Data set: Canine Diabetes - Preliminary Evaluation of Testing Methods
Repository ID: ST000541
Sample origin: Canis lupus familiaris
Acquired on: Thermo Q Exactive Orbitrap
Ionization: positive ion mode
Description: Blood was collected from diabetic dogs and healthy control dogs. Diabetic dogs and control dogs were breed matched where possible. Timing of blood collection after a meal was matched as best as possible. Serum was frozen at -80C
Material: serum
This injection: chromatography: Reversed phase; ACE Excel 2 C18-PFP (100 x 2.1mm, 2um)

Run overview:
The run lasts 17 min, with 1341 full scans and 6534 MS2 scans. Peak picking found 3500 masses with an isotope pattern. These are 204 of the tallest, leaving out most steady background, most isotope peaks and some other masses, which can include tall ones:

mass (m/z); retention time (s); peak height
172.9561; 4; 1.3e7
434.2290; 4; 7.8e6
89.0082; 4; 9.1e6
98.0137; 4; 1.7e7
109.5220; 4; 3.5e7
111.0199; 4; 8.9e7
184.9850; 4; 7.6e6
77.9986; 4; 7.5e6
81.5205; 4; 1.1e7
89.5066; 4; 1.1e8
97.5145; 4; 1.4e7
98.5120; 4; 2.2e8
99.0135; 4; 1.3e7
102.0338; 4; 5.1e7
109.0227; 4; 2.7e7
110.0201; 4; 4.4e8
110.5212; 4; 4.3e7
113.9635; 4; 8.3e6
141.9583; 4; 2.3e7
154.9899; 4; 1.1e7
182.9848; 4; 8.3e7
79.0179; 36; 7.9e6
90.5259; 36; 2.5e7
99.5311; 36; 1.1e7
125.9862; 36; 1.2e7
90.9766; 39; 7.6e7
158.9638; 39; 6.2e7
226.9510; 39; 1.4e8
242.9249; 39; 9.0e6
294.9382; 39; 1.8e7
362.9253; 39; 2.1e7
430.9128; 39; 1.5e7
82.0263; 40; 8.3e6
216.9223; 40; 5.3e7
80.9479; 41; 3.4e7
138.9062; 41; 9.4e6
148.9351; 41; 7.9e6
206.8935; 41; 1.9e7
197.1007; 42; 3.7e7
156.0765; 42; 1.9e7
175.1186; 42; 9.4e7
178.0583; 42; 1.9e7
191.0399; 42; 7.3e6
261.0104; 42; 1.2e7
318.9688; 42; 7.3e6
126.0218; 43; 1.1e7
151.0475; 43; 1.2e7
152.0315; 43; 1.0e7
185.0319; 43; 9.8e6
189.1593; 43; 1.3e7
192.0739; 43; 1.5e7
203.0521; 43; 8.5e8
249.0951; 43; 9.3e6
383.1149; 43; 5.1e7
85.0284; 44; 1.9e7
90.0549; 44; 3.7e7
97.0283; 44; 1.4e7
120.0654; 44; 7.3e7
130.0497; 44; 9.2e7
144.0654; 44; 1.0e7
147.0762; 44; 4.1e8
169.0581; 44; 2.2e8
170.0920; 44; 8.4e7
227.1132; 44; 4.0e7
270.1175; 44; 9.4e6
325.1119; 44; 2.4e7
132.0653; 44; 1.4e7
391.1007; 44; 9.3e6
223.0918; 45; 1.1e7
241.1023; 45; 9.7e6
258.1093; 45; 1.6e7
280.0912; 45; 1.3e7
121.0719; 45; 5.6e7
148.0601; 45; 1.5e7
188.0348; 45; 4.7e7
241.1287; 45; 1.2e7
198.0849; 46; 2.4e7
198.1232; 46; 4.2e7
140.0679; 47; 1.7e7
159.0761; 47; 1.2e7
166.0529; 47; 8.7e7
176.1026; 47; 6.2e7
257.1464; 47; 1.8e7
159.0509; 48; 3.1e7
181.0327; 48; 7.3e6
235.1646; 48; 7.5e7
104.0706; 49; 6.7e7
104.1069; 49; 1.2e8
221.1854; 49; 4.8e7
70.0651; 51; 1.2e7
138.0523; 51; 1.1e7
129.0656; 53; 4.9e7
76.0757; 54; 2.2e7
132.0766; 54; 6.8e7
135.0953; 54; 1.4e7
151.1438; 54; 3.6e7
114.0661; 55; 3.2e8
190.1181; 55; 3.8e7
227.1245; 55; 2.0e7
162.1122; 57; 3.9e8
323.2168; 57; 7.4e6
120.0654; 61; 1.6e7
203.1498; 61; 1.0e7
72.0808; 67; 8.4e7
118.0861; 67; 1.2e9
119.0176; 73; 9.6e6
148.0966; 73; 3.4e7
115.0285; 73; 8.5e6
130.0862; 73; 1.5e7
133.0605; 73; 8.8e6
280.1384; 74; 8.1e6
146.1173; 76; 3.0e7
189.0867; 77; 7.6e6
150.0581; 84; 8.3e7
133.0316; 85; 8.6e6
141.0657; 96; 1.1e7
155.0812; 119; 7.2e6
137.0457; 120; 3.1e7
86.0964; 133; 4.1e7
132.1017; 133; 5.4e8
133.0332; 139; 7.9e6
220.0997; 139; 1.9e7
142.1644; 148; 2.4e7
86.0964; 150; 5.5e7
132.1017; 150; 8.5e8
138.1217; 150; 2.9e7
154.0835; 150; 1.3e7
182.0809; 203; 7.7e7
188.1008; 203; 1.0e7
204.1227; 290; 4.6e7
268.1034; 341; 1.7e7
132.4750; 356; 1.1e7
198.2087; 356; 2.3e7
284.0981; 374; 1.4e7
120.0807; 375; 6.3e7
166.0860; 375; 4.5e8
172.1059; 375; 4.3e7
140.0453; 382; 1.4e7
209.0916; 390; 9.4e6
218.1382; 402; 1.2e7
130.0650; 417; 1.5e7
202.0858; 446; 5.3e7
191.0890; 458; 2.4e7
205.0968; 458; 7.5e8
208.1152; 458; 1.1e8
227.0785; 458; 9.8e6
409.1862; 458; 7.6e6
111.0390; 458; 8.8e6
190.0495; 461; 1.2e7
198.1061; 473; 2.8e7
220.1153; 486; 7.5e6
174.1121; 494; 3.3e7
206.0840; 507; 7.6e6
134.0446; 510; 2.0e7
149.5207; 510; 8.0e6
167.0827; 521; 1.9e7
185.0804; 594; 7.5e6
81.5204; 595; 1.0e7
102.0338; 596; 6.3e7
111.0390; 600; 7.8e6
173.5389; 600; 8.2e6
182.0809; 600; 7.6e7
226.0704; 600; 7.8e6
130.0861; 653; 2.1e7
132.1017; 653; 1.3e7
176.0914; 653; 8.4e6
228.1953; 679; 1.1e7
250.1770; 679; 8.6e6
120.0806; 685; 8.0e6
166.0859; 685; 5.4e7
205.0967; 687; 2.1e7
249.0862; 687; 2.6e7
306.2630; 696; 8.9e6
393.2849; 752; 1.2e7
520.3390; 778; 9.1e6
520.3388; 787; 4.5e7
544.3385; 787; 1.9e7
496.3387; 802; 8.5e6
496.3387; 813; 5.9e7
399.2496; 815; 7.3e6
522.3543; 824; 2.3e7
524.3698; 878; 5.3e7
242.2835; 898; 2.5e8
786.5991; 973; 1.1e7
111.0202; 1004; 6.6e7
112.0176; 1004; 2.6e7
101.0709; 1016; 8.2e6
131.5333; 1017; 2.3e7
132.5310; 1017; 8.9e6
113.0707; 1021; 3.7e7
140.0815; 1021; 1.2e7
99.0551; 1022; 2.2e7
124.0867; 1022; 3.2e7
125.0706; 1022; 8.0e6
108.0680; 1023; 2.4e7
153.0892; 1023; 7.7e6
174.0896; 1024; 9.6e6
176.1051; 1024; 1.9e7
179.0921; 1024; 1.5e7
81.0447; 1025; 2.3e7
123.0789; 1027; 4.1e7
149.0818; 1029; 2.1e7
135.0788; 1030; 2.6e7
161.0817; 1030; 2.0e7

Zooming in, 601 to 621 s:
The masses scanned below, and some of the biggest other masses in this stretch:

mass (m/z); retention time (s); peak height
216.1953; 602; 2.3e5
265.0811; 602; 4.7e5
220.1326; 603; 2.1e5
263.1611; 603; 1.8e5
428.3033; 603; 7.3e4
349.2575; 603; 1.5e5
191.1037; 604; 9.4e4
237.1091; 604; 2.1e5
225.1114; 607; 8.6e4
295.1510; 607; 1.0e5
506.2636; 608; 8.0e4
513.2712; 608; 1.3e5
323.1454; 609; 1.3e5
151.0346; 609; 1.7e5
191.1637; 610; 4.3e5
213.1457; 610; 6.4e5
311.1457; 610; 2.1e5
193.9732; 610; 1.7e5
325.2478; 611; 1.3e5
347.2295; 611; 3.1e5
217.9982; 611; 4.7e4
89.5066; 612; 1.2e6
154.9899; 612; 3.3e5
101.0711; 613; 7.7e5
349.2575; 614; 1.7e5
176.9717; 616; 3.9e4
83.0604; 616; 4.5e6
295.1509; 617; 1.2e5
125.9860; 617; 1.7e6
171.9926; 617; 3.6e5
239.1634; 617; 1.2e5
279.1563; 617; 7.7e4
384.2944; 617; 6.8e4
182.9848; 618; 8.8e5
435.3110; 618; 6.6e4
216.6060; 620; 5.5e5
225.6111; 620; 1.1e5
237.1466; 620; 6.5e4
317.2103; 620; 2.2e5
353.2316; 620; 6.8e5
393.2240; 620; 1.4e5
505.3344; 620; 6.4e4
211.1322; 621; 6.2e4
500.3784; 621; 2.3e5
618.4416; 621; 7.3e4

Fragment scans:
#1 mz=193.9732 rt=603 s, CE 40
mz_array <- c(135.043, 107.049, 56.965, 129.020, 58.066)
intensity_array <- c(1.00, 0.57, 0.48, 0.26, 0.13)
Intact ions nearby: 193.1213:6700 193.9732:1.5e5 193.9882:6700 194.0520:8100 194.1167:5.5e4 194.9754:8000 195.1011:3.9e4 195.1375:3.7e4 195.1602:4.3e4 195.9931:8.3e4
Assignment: Formula: undetermined. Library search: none.

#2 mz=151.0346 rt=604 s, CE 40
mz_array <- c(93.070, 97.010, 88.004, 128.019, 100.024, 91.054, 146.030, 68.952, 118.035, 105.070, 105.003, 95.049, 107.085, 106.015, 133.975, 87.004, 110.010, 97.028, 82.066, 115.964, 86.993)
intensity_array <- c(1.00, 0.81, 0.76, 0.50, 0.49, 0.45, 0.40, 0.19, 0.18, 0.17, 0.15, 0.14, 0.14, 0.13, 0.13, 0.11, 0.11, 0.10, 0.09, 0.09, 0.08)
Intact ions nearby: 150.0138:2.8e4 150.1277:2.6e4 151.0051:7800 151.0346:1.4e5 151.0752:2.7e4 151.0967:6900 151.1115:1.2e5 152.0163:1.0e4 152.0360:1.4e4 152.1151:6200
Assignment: Probably not a sample metabolite as such: magnesium adduct ion, MgC5H7N2O2+. A better scan would help confirm this. The spectrum may be mixed.

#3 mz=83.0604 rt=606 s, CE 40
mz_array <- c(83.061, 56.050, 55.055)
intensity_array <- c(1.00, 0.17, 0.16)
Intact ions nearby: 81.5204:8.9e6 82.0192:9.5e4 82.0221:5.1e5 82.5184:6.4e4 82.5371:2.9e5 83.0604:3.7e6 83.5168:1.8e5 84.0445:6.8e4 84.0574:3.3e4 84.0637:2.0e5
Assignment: C4H7N2+; most likely C4H6N2 as [M+H]+. No structure assigned.
Ranked candidates for C4H6N2 [M+H]+: Fomepizole, Cc1cn[nH]c1, p=35%; 4-methylimidazole, Cc1cnc[nH]1, p=5%; N-methylpyrazole, Cn1cccn1, p=4%; 5-methyl-1H-pyrazole, Cc1ccn[nH]1, p=3%; 1-Methylimidazole, Cn1ccnc1, p=3%; not listed, p=50%
Fragment ions: 56.050 C3H6N+ (loss of HCN); 83.061 C4H7N2+ precursor

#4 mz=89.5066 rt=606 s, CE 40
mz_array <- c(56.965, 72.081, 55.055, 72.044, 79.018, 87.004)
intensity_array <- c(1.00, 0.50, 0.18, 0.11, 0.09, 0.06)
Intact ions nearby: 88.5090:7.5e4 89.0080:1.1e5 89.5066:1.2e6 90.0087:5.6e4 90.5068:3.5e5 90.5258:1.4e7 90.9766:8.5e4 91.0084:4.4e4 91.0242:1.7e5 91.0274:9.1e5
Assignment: Formula: undetermined. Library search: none.

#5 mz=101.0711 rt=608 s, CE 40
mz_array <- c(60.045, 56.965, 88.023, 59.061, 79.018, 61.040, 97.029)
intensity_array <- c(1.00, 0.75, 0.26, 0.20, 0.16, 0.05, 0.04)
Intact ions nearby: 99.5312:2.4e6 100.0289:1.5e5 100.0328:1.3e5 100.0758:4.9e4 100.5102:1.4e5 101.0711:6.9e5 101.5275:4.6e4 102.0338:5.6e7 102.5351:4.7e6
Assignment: Best ion formula, uncertain: C4H9N2O+. A better scan would help confirm this.
Fragment ions: 59.061 C2H7N2+ (loss of C2H2O); 60.045 C2H6NO+ (loss of C2H3N)

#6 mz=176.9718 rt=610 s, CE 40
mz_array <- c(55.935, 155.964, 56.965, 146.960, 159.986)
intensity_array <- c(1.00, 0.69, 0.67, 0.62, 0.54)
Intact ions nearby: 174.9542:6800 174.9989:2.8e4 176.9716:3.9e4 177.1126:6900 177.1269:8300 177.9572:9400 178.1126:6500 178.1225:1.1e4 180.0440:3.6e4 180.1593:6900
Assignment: Reads as inorganic or metal-containing ion.

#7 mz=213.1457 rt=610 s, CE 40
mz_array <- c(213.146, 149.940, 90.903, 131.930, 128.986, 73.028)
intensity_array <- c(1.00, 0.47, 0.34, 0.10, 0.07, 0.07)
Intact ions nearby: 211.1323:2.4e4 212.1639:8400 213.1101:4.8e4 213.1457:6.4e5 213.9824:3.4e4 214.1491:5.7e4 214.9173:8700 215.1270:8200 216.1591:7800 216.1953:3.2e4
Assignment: Composition C10H22NaO3+; not identified further. This ion alone may not settle the call.

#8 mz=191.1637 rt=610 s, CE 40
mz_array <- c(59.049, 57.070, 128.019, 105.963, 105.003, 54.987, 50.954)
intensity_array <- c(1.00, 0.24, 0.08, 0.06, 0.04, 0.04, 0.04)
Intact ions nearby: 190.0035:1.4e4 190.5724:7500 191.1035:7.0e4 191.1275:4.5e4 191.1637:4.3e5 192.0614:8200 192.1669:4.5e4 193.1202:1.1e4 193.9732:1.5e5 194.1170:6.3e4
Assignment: C10H23O3+; most likely C10H22O3 as [M+H]+. No structure assigned. Class: Organooxygen compounds.
Ranked candidates for C10H22O3 [M+H]+: 1-(1-butoxypropan-2-yloxy)propan-2-ol, CCCCOCC(C)OCC(C)O, p=10%; 3-(3-butoxypropoxy)propan-1-ol, CCCCOCCCOCCCO (in silico), p=10%; 2-(2-butoxypropoxy)propan-1-ol, CCCCOC(C)COC(C)CO, p=3%; not listed, p=77%
Fragment ions: 57.070 C4H9+; 59.049 C3H7O+

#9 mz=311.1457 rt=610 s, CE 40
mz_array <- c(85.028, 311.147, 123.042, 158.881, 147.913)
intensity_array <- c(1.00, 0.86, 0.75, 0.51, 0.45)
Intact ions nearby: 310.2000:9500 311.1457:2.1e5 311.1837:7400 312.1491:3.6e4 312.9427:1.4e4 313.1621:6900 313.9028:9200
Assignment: Best ion formula, uncertain: C14H24NaO6+.
Fragment ions: 85.028 C4H5O2+; 123.042 C5H8NaO2+; 311.147 C14H24NaO6+ precursor

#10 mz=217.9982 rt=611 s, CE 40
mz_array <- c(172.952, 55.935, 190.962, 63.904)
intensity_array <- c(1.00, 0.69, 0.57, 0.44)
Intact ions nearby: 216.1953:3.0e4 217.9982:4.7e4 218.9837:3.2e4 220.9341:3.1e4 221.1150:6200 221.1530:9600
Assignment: Reads as inorganic or metal-containing ion.

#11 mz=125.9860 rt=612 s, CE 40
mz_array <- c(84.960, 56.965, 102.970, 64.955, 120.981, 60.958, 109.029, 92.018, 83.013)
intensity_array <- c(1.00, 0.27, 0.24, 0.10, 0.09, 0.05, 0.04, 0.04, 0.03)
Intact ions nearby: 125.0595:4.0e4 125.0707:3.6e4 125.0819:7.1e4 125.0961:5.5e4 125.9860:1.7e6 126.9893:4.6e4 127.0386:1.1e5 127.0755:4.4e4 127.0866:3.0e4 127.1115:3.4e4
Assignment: Reads as inorganic or metal-containing ion.

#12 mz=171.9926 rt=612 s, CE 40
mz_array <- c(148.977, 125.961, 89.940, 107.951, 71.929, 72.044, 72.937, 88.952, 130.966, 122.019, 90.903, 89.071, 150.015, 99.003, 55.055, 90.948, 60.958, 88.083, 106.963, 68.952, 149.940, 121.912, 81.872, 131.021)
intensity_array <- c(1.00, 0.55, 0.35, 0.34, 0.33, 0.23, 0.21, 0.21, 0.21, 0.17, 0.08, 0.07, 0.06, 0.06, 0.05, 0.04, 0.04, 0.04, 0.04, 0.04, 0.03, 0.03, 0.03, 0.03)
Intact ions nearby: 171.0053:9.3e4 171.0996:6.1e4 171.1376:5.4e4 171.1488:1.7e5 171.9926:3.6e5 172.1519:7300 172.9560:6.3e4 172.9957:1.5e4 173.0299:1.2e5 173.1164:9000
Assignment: Reads as inorganic or metal-containing ion.

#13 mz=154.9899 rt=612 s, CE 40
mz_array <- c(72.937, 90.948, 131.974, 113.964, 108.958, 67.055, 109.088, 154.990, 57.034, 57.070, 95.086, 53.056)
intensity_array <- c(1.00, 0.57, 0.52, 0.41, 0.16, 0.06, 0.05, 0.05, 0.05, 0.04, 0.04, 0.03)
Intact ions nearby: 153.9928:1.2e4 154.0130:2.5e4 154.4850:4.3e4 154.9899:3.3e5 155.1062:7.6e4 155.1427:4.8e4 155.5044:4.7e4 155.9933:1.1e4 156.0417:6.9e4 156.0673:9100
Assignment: Reads as inorganic or metal-containing ion.

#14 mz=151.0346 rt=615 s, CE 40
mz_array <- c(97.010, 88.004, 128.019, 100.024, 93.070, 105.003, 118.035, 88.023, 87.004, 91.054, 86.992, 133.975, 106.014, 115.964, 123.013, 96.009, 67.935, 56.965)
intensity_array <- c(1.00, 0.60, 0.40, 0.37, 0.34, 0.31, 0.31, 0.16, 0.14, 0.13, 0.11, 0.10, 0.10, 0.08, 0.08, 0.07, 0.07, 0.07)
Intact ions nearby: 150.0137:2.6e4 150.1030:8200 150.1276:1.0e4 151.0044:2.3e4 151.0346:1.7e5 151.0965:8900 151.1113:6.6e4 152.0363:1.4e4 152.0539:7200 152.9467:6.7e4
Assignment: Probably not a sample metabolite as such: magnesium adduct ion, MgC5H7N2O2+. A better scan would help confirm this.

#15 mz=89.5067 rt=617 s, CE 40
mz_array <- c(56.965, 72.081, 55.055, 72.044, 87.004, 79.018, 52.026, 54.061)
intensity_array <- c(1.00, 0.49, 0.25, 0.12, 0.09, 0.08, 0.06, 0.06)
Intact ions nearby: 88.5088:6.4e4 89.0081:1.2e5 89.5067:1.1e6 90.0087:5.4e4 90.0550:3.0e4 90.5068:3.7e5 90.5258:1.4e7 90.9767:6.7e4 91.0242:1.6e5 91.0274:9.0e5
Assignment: Formula: undetermined. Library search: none.

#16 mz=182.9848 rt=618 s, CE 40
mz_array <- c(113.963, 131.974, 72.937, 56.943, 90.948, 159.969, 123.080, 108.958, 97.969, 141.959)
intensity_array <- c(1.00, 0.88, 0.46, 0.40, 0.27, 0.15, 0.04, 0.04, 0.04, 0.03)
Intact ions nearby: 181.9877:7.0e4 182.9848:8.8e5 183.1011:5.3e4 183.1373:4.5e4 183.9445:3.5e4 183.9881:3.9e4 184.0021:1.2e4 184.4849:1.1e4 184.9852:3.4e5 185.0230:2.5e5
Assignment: Reads as inorganic or metal-containing ion.

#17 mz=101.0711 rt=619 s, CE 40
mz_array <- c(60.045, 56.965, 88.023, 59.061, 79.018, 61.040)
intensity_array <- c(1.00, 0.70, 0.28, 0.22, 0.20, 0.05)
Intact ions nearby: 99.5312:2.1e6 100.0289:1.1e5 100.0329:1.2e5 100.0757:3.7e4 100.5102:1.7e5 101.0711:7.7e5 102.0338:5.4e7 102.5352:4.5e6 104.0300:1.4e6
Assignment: Best ion formula, uncertain: C4H9N2O+. A better scan would help confirm this.
Fragment ions: 59.061 C2H7N2+ (loss of C2H2O); 60.045 C2H6NO+ (loss of C2H3N)

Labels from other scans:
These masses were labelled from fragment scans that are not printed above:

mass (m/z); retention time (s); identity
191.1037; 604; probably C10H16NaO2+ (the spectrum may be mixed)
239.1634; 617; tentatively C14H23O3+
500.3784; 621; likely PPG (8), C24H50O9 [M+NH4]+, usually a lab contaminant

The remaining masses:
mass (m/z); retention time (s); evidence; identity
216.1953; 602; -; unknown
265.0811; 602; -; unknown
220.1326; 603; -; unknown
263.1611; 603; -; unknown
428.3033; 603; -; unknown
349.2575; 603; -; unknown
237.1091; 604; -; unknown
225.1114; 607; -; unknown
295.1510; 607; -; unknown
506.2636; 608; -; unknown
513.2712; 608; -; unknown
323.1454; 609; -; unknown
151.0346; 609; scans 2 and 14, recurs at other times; probably a magnesium adduct ion (perhaps background, or a peak's tail)
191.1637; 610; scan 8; probably C10H22O3 [M+H]+
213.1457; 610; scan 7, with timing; probably [M+Na]+ of the molecule that gives 191.1637 (C10H22O3)
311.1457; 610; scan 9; tentatively C14H24NaO6+
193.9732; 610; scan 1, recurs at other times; unknown (perhaps background, or a peak's tail)
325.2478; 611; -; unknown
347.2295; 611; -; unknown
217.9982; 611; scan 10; probably an inorganic or metal-containing ion
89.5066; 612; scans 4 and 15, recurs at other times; unknown (perhaps background, or a peak's tail)
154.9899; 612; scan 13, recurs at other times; probably an inorganic or metal-containing ion (perhaps background, or a peak's tail)
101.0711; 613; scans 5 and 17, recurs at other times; tentatively C4H9N2O+ (perhaps background, or a peak's tail)
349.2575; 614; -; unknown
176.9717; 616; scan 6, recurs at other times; probably an inorganic or metal-containing ion (perhaps background, or a peak's tail)
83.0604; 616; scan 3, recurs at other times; probably C4H6N2 [M+H]+ (perhaps background, or a peak's tail)
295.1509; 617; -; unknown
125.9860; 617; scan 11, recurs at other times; probably an inorganic or metal-containing ion (perhaps background, or a peak's tail)
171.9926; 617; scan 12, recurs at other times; probably an inorganic or metal-containing ion (perhaps background, or a peak's tail)
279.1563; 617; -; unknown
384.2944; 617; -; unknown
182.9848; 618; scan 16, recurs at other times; probably an inorganic or metal-containing ion (perhaps background, or a peak's tail)
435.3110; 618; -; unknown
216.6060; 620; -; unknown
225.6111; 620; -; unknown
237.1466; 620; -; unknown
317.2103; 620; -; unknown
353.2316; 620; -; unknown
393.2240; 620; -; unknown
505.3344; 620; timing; probably [M+Na]+ of the molecule that gives 500.3784 (likely PPG (8)), usually a lab contaminant
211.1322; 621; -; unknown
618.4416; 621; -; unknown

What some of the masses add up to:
- At 610 s, 2 masses probably come from one molecule, C10H22O3: 191.1637 [M+H]+ and 213.1457 [M+Na]+.
- At 621 s, 2 masses probably come from one molecule, likely PPG (8) (C24H50O9), usually a lab contaminant: 500.3784 [M+NH4]+ and 505.3344 [M+Na]+.